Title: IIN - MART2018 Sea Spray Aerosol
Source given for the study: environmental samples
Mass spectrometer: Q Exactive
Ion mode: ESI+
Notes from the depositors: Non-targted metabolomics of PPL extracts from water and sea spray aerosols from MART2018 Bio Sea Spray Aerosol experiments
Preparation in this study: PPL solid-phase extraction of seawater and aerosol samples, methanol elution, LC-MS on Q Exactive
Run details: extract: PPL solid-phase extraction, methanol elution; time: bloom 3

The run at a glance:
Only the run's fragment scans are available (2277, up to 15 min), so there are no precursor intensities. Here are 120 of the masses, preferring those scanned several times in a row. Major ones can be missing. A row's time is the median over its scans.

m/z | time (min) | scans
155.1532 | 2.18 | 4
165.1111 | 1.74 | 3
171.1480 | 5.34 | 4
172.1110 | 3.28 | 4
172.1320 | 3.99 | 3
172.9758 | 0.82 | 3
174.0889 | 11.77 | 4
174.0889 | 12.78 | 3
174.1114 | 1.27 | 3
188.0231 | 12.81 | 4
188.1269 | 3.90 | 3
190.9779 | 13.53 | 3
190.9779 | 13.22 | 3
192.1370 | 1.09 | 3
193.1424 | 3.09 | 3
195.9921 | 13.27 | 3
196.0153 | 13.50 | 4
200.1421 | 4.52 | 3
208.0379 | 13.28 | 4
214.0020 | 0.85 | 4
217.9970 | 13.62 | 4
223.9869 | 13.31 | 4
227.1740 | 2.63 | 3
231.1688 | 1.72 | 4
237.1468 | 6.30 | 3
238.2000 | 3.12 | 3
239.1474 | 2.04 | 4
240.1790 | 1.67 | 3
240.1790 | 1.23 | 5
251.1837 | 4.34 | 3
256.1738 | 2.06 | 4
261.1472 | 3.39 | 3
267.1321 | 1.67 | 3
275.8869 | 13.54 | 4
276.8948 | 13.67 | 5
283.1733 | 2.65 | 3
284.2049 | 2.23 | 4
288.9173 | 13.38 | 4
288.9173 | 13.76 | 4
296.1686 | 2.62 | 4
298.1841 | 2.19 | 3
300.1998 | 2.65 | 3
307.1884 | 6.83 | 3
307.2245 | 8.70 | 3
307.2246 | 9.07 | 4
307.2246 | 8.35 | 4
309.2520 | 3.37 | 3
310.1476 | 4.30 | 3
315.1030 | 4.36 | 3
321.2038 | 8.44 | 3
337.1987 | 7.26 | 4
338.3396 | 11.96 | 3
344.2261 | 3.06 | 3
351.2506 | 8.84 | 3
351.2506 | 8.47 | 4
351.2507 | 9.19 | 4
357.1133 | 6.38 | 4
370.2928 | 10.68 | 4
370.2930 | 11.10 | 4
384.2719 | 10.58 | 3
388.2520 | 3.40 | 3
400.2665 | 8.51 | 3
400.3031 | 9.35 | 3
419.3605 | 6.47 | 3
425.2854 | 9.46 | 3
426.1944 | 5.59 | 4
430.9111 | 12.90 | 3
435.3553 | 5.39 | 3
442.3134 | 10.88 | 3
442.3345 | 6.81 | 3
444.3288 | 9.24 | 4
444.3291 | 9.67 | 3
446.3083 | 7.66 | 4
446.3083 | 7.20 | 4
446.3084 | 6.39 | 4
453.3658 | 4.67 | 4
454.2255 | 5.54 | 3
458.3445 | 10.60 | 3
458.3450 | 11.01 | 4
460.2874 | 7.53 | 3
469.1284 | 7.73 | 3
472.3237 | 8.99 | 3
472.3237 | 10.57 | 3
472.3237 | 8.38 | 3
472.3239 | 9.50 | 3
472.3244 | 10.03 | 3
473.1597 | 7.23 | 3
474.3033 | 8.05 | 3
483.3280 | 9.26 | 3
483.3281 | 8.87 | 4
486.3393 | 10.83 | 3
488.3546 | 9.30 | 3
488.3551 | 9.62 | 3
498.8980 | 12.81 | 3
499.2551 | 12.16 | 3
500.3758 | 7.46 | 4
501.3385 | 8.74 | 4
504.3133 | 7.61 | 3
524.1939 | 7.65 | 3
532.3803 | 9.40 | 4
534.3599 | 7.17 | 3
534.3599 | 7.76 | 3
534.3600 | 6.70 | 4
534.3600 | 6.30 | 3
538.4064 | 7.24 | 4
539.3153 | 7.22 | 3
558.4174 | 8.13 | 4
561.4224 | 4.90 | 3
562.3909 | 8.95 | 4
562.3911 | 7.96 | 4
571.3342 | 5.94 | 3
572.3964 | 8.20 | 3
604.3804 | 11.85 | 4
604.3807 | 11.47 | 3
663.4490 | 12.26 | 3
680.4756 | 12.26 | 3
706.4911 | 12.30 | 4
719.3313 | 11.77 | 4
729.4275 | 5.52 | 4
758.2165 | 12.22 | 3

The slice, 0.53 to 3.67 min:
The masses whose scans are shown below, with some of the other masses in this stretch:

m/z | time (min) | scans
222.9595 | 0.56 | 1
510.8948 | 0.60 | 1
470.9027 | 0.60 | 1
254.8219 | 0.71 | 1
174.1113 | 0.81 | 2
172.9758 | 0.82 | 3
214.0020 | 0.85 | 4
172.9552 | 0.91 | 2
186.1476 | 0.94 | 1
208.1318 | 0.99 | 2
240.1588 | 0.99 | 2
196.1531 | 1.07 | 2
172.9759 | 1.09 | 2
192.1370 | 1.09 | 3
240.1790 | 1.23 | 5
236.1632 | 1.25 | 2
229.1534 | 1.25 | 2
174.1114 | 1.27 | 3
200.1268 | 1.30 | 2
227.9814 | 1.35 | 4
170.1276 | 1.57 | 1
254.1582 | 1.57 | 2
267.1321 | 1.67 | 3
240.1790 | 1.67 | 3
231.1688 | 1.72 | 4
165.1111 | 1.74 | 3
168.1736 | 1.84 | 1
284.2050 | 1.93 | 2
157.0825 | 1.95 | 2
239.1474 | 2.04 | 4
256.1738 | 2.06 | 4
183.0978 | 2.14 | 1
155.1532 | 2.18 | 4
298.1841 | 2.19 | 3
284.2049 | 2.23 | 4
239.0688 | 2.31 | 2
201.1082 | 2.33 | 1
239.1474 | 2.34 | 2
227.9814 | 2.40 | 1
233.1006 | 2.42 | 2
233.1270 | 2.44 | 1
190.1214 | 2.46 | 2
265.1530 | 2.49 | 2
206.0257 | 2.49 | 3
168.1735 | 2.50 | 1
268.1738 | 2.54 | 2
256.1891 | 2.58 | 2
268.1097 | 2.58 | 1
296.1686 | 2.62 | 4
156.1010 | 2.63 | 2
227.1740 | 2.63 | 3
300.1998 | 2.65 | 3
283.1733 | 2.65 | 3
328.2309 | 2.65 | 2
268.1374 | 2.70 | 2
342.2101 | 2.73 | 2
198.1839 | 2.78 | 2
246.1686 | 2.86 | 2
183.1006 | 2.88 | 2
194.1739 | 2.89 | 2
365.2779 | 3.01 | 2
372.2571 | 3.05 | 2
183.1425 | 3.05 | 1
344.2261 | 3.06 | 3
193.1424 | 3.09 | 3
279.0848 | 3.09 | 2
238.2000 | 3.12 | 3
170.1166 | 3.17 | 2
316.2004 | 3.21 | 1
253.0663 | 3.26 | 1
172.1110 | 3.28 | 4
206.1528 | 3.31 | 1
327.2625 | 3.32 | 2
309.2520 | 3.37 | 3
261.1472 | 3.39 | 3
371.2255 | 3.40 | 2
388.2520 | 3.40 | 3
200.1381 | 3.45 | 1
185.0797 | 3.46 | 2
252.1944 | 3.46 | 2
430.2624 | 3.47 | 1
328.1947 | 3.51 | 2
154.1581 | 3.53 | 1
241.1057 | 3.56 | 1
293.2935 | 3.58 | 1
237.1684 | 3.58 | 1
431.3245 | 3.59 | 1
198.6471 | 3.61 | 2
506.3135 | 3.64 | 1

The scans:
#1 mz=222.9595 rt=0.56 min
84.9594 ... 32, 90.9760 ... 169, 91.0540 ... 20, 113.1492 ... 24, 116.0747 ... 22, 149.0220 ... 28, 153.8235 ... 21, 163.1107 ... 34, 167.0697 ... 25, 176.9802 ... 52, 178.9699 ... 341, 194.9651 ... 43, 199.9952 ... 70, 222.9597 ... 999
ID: Likely inorganic or metal-containing ion. Confidence 0.80.

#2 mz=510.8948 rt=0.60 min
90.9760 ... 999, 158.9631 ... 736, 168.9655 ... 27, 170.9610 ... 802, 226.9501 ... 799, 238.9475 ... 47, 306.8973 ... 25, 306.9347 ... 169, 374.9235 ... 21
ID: Likely inorganic or metal-containing ion. Confidence 0.80.

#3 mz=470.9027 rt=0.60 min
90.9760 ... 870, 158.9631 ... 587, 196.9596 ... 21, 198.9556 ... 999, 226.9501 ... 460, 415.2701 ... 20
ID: Likely inorganic or metal-containing ion. Confidence 0.80.

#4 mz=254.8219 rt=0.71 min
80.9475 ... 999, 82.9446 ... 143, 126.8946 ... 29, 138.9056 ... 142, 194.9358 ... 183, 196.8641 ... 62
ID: Likely inorganic or metal-containing ion. Confidence 0.80.

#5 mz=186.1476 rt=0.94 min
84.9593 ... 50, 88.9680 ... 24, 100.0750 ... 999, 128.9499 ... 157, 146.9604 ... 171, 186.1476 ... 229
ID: Ion C10H20NO2+, likely [M+H]+ of C10H19NO2; structure open. Confidence 0.88.
Fragment ions: m/z 100.0750 C5H10NO+ (loss of C5H10O); m/z 186.1476 precursor

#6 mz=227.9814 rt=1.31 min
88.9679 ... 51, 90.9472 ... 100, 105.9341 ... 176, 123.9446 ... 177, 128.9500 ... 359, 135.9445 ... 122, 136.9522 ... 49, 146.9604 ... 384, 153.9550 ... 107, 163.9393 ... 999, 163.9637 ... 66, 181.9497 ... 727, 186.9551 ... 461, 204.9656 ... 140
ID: Likely inorganic or metal-containing ion. Confidence 0.80.

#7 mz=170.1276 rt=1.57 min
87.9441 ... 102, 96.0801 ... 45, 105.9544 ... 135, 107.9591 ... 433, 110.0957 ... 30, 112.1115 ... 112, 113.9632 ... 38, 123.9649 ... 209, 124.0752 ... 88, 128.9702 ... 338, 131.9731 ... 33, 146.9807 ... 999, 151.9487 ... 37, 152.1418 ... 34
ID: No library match. No formula scored well. By mass alone: 124.0752 C7H10NO+, 112.1115 C7H14N+.

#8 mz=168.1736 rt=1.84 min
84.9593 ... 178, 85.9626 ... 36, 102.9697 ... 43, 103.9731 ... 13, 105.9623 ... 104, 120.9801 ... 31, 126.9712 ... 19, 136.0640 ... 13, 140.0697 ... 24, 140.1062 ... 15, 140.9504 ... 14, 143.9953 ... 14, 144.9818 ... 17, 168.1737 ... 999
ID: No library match. No formula scored well.

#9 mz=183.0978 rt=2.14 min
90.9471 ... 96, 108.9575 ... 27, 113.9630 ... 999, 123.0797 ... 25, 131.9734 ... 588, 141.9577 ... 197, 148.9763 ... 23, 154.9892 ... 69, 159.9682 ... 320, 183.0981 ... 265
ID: Likely inorganic or metal-containing ion. Confidence 0.80.

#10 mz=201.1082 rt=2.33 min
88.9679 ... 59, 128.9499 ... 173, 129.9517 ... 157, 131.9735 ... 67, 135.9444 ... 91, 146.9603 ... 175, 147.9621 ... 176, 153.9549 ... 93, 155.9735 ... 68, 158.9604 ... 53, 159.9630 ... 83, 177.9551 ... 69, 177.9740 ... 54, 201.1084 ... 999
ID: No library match. No formula scored well.

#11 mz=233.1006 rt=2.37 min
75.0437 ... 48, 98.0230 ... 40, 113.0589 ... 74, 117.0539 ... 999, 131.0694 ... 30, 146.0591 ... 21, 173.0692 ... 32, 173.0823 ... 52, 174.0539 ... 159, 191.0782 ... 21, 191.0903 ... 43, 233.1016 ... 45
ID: The ion at 117.0539 would be the monomer if this is a proton-bound dimer. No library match. Ranked ion formulas (unconfirmed): C10H17O6+ 0.45. By mass alone: 117.0539 C5H9O3+, 113.0589 C6H9O2+.

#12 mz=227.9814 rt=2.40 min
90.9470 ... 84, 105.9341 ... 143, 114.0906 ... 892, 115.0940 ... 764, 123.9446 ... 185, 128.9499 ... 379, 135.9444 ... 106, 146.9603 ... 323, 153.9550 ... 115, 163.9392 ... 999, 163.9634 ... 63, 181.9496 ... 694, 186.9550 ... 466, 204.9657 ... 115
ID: Likely inorganic or metal-containing ion. Confidence 0.80.

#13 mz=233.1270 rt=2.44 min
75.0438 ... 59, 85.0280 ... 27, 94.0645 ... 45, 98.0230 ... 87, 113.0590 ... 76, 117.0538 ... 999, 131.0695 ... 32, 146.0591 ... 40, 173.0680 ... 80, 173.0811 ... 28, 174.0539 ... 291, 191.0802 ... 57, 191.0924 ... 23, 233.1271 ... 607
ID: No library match. No formula scored well. Precursor loses C3H9N to 174.0539. By mass alone: 113.0590 C6H9O2+, 98.0230 C4H4NO2+, 75.0438 C3H7O2+.

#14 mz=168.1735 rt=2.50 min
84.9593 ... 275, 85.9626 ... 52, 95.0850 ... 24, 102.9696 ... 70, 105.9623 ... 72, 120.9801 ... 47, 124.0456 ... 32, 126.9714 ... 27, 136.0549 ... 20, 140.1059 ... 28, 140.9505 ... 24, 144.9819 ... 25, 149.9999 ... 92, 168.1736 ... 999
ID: Best ion formula, uncertain: C11H22N+. The call may need more than this one scan.

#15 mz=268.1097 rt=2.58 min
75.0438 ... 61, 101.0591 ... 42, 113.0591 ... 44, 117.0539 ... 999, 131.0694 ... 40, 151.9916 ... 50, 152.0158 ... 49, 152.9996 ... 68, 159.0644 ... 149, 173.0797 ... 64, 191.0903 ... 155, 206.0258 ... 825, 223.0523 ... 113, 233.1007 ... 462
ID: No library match. No formula scored well. Precursor loses C2H7N to 223.0523. By mass alone: 75.0438 C3H7O2+.

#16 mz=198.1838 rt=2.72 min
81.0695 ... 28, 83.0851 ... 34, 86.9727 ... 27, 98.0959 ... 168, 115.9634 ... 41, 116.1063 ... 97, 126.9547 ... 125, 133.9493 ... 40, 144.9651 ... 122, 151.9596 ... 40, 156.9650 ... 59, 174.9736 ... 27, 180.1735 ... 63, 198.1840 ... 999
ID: Ion C12H24NO+, likely [M+H]+ of C12H23NO; structure open.

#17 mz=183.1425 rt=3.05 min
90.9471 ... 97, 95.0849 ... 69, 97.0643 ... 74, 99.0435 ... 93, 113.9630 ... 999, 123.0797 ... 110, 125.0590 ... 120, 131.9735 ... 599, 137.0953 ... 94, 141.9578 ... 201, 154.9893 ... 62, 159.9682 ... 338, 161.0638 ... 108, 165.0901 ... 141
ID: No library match. No formula scored well.

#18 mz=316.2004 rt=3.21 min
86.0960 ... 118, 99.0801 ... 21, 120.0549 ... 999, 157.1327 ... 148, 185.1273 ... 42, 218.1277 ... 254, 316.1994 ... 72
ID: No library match. Ranked ion formulas (unconfirmed): C18H26N3O2+ 0.53. The first would be C18H25N3O2 as [M+H]+. If C18H26N3O2+: peaks explained: 218.1277 C12H16N3O+, 185.1273 C9H17N2O2+, 157.1327 C8H17N2O+, 120.0549 C6H6N3+, 86.0960 C5H12N+.

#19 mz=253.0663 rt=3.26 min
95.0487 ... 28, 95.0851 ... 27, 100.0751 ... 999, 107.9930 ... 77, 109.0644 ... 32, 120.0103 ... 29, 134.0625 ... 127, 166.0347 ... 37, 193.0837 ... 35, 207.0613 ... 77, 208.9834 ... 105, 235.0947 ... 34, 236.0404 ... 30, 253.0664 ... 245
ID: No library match. Ranked ion formulas (unconfirmed): C8H17N2O3S2+ 0.82. The first would be C8H16N2O3S2 as [M+H]+. If C8H17N2O3S2+: assigned ions: 207.0613 C7H15N2OS2+, 134.0625 C5H12NOS+, 107.9930 C2H6NS2+, 100.0751 C5H10NO+.

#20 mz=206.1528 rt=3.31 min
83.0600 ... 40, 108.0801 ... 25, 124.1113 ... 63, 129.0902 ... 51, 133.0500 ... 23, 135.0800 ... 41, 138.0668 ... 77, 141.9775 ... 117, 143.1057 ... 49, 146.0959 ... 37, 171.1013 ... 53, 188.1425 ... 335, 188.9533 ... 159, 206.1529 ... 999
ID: Composition C13H20NO+; not identified further.

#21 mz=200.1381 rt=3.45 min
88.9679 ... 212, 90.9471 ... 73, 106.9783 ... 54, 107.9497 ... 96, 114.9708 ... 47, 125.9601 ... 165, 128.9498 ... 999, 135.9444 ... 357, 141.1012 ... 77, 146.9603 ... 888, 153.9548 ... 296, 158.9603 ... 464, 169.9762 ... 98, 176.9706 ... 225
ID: Likely inorganic or metal-containing ion. Confidence 0.80.

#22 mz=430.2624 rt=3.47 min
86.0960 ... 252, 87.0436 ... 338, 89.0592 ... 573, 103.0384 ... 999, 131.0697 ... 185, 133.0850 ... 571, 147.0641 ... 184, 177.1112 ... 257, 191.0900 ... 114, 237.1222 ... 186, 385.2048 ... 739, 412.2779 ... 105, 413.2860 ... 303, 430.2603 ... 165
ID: Composition C18H40NO10+; not identified further. Confidence 0.97.
Fragment ions: m/z 87.0436 C4H7O2+; m/z 89.0592 C4H9O2+; m/z 103.0384 C4H7O3+; m/z 131.0697 C6H11O3+; m/z 133.0850 C6H13O3+; m/z 147.0641 C6H11O4+; m/z 177.1112 C8H17O4+; m/z 191.0900 C8H15O5+; m/z 385.2048 C16H33O10+ (loss of C2H7N); m/z 430.2603 precursor

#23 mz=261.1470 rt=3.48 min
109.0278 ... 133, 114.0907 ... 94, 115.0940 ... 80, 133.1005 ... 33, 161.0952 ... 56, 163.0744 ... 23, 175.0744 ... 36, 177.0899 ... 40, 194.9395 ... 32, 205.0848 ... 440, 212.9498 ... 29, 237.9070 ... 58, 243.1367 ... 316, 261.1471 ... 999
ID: Composition C16H21O3+; not identified further. Confidence 1.00.
Fragment ions: m/z 109.0278 C6H5O2+ (loss of C10H16O); m/z 133.1005 C10H13+ (loss of C6H8O3); m/z 161.0952 C11H13O+ (loss of C5H8O2); m/z 163.0744 C10H11O2+ (loss of C6H10O); m/z 175.0744 C11H11O2+ (loss of C5H10O); m/z 177.0899 C11H13O2+ (loss of C5H8O); m/z 205.0848 C12H13O3+ (loss of C4H8); m/z 243.1367 C16H19O2+ (loss of H2O); m/z 261.1471 precursor

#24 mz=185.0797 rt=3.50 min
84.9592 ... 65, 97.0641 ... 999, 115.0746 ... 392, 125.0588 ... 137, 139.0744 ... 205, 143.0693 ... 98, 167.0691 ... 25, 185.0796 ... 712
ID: Composition C9H13O4+; not identified further. Confidence 0.99.
Fragment ions: m/z 97.0641 C6H9O+ (loss of C3H4O3); m/z 115.0746 C6H11O2+ (loss of C3H2O2); m/z 125.0588 C7H9O2+ (loss of C2H4O2); m/z 139.0744 C8H11O2+ (loss of CH2O2); m/z 143.0693 C7H11O3+ (loss of C2H2O); m/z 185.0796 precursor

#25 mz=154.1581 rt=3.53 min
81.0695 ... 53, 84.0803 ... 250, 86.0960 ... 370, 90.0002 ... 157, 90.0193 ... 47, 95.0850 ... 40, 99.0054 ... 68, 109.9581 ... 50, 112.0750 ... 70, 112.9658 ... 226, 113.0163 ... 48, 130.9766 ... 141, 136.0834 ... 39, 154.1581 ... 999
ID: Composition C10H20N+; not identified further.

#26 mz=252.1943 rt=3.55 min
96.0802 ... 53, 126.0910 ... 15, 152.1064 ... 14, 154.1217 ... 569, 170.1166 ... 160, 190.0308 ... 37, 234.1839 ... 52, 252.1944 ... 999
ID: Composition C15H26NO2+; not identified further. Confidence 0.99.
Fragment ions: m/z 96.0802 C6H10N+ (loss of C9H16O2); m/z 154.1217 C9H16NO+ (loss of C6H10O); m/z 170.1166 C9H16NO2+ (loss of C6H10); m/z 234.1839 C15H24NO+ (loss of H2O); m/z 252.1944 precursor

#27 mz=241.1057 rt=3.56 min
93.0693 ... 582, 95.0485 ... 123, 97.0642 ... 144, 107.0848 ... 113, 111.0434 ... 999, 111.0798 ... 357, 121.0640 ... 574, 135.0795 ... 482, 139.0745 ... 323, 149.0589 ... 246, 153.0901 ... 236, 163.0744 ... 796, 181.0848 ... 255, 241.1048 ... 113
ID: Ion C12H17O5+, likely [M+H]+ of C12H16O5; structure open. Confidence 0.90.
Fragment ions: m/z 93.0693 C7H9+ (loss of C5H8O5); m/z 95.0485 C6H7O+ (loss of C6H10O4); m/z 97.0642 C6H9O+ (loss of C6H8O4); m/z 107.0848 C8H11+ (loss of C4H6O5); m/z 111.0434 C6H7O2+ (loss of C6H10O3); m/z 111.0798 C7H11O+ (loss of C5H6O4); m/z 121.0640 C8H9O+ (loss of C4H8O4); m/z 135.0795 C9H11O+ (loss of C3H6O4); m/z 139.0745 C8H11O2+ (loss of C4H6O3); m/z 149.0589 C9H9O2+ (loss of C3H8O3); m/z 153.0901 C9H13O2+ (loss of C3H4O3); m/z 163.0744 C10H11O2+ (loss of C2H6O3); m/z 181.0848 C10H13O3+ (loss of C2H4O2); m/z 241.1048 precursor

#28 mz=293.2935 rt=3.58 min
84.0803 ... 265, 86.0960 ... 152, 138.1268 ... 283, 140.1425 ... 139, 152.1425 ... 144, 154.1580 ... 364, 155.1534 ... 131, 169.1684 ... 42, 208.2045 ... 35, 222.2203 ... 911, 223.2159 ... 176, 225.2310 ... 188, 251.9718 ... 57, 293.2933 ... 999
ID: Composition C19H37N2+; not identified further. Confidence 1.00.
Fragment ions: m/z 84.0803 C5H10N+; m/z 86.0960 C5H12N+; m/z 138.1268 C9H16N+ (loss of C10H21N); m/z 140.1425 C9H18N+ (loss of C10H19N); m/z 152.1425 C10H18N+ (loss of C9H19N); m/z 154.1580 C10H20N+ (loss of C9H17N); m/z 155.1534 C9H19N2+ (loss of C10H18); m/z 169.1684 C10H21N2+ (loss of C9H16); m/z 222.2203 C15H28N+ (loss of C4H9N); m/z 223.2159 C14H27N2+ (loss of C5H10); m/z 225.2310 C14H29N2+ (loss of C5H8); m/z 293.2933 precursor

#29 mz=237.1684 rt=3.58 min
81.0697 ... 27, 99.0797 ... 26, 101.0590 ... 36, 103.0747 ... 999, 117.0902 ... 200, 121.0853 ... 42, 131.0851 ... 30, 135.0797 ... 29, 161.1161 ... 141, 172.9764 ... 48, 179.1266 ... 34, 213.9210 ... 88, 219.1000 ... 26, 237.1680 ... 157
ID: Ion C11H25O5+, likely [M+H]+ of C11H24O5; structure open. Confidence 0.95. Class: Organooxygen compounds.
Fragment ions: m/z 103.0747 C5H11O2+ (loss of C6H14O3); m/z 117.0902 C6H13O2+ (loss of C5H12O3); m/z 121.0853 C5H13O3+ (loss of C6H12O2); m/z 161.1161 C8H17O3+ (loss of C3H8O2); m/z 237.1680 precursor

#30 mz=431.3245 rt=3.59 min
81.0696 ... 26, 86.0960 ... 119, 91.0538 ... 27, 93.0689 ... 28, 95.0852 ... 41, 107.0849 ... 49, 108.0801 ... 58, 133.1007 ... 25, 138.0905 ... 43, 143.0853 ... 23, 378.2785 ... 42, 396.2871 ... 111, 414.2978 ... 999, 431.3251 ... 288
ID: Composition C26H43N2O3+; not identified further. Confidence 0.99.
Fragment ions: m/z 86.0960 C5H12N+; m/z 95.0852 C7H11+; m/z 107.0849 C8H11+; m/z 108.0801 C7H10N+; m/z 138.0905 C8H12NO+; m/z 396.2871 C26H38NO2+ (loss of H2O + NH3); m/z 414.2978 C26H40NO3+ (loss of NH3); m/z 431.3251 precursor

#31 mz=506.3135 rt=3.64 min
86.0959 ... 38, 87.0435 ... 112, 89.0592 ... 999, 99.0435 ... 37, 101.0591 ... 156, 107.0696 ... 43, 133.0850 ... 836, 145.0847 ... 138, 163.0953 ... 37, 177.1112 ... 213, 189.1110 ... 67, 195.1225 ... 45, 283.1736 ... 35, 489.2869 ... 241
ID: Ion C21H48NO12+, likely [M+NH4]+ of C21H44O12; structure open. Confidence 0.99.
Fragment ions: m/z 87.0435 C4H7O2+; m/z 89.0592 C4H9O2+; m/z 101.0591 C5H9O2+; m/z 107.0696 C4H11O3+; m/z 133.0850 C6H13O3+; m/z 145.0847 C7H13O3+; m/z 177.1112 C8H17O4+; m/z 189.1110 C9H17O4+; m/z 489.2869 C21H45O12+ (loss of NH3)
Structure candidates for C21H44O12 [M+NH4]+, most likely first: OCCOCCOCCOCCOCCOCC(O)COCCOCCOCCOCCO (in silico) (6%); OCCOCCOCCOCCOCCOCCOCC(O)COCCOCCOCCO (in silico) (6%); none of these (88%)

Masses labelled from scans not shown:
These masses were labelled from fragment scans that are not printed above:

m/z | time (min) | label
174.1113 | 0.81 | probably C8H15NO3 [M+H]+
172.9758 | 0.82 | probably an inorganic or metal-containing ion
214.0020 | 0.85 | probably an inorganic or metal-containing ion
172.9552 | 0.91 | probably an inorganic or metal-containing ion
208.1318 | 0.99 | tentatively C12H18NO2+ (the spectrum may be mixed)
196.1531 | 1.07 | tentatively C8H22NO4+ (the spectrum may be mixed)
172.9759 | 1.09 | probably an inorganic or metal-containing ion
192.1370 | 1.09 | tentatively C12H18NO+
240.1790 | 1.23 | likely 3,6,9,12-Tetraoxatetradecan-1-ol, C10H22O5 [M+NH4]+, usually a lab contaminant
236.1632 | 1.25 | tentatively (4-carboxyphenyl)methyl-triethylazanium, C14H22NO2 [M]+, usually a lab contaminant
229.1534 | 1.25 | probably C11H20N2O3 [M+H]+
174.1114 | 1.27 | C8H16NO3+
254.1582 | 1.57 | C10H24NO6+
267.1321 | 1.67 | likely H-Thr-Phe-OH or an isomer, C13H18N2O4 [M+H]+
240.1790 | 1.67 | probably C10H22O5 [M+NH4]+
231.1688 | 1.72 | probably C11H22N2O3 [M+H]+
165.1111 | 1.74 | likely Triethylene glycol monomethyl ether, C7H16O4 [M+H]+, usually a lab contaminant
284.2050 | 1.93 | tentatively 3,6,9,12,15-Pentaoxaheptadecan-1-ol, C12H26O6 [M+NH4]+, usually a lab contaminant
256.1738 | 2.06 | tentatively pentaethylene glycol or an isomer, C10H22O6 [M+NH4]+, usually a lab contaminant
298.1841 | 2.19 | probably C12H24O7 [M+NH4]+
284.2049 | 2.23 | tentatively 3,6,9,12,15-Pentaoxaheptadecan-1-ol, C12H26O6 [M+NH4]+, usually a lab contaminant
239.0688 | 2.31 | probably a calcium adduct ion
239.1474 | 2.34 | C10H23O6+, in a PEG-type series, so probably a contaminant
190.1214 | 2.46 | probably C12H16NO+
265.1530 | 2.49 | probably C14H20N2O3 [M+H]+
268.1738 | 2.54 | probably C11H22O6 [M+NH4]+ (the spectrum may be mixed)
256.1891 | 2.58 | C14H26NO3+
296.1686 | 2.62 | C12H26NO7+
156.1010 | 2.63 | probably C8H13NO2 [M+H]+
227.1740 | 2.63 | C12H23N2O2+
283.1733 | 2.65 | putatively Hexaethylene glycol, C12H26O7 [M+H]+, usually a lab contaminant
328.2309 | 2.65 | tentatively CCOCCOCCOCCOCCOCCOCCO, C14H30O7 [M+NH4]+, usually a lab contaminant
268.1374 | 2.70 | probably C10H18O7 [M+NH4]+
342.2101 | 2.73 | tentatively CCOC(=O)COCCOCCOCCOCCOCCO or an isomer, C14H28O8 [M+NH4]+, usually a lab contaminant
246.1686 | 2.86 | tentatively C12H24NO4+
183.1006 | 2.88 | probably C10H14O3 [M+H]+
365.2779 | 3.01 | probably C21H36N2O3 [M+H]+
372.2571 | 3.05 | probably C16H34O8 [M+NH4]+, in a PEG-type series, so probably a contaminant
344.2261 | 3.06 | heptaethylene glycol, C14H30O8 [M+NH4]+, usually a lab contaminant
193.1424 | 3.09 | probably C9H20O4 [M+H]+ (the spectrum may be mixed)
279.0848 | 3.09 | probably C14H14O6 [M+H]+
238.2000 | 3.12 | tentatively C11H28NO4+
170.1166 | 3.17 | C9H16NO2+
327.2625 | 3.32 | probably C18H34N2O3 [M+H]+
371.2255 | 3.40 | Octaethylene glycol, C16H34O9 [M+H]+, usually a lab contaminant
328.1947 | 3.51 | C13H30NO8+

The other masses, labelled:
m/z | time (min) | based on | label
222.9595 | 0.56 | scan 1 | probably an inorganic or metal-containing ion
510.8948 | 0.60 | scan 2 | probably an inorganic or metal-containing ion
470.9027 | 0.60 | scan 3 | probably an inorganic or metal-containing ion
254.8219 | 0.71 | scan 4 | probably an inorganic or metal-containing ion
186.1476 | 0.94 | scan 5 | probably C10H19NO2 [M+H]+
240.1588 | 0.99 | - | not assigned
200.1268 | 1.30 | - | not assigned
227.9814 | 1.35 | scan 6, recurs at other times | probably an inorganic or metal-containing ion (perhaps background, or a peak's tail)
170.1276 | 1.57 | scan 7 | not assigned
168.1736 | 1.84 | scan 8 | not assigned
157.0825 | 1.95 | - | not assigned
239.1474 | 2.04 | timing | probably [M+H]+ of the molecule that gives 256.1738 (tentatively pentaethylene glycol or an isomer), usually a lab contaminant
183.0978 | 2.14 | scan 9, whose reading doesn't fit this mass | not assigned
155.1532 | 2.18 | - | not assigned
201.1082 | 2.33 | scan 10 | not assigned
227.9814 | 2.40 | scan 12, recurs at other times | probably an inorganic or metal-containing ion (perhaps background, or a peak's tail)
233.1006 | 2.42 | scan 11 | not assigned
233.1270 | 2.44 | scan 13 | not assigned
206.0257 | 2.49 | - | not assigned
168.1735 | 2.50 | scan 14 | tentatively C11H22N+
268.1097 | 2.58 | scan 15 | not assigned
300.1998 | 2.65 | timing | probably [M+NH4]+ of the molecule that gives 283.1733 (putatively Hexaethylene glycol), usually a lab contaminant
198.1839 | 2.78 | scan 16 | probably C12H23NO [M+H]+
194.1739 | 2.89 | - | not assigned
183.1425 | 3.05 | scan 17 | not assigned
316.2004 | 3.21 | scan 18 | not assigned
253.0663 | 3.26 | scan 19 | not assigned
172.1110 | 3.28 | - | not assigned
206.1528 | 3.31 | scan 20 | probably C13H20NO+
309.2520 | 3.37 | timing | probably [M+H-H2O]+ of the molecule that gives 327.2625 (C18H34N2O3)
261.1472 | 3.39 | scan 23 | C16H21O3+
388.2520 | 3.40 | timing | probably [M+NH4]+ of the molecule that gives 371.2255 (Octaethylene glycol), usually a lab contaminant
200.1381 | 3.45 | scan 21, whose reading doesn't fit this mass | not assigned
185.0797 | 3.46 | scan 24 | C9H13O4+
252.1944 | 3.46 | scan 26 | C15H26NO2+
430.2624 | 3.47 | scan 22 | C18H40NO10+
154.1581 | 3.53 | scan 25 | probably C10H20N+
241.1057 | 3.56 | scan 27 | probably C12H16O5 [M+H]+
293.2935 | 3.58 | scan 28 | C19H37N2+
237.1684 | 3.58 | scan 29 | probably C11H24O5 [M+H]+
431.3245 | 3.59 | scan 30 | C26H43N2O3+
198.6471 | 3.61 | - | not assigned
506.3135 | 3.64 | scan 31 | probably C21H44O12 [M+NH4]+, in a PEG-type series, so probably a contaminant

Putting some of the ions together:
- At 2.06 min, 2 masses probably come from one molecule, tentatively pentaethylene glycol or an isomer (C10H22O6), usually a lab contaminant: 256.1738 [M+NH4]+ and 239.1474 [M+H]+.
- At 2.65 min, 2 masses probably come from one molecule, putatively Hexaethylene glycol (C12H26O7), usually a lab contaminant: 283.1733 [M+H]+ and 300.1998 [M+NH4]+.
- At 3.32 min, 2 masses probably come from one molecule, C18H34N2O3: 327.2625 [M+H]+ and 309.2520 [M+H-H2O]+.
- At 3.40 min, 2 masses probably come from one molecule, Octaethylene glycol (C16H34O9), usually a lab contaminant: 371.2255 [M+H]+ and 388.2520 [M+NH4]+.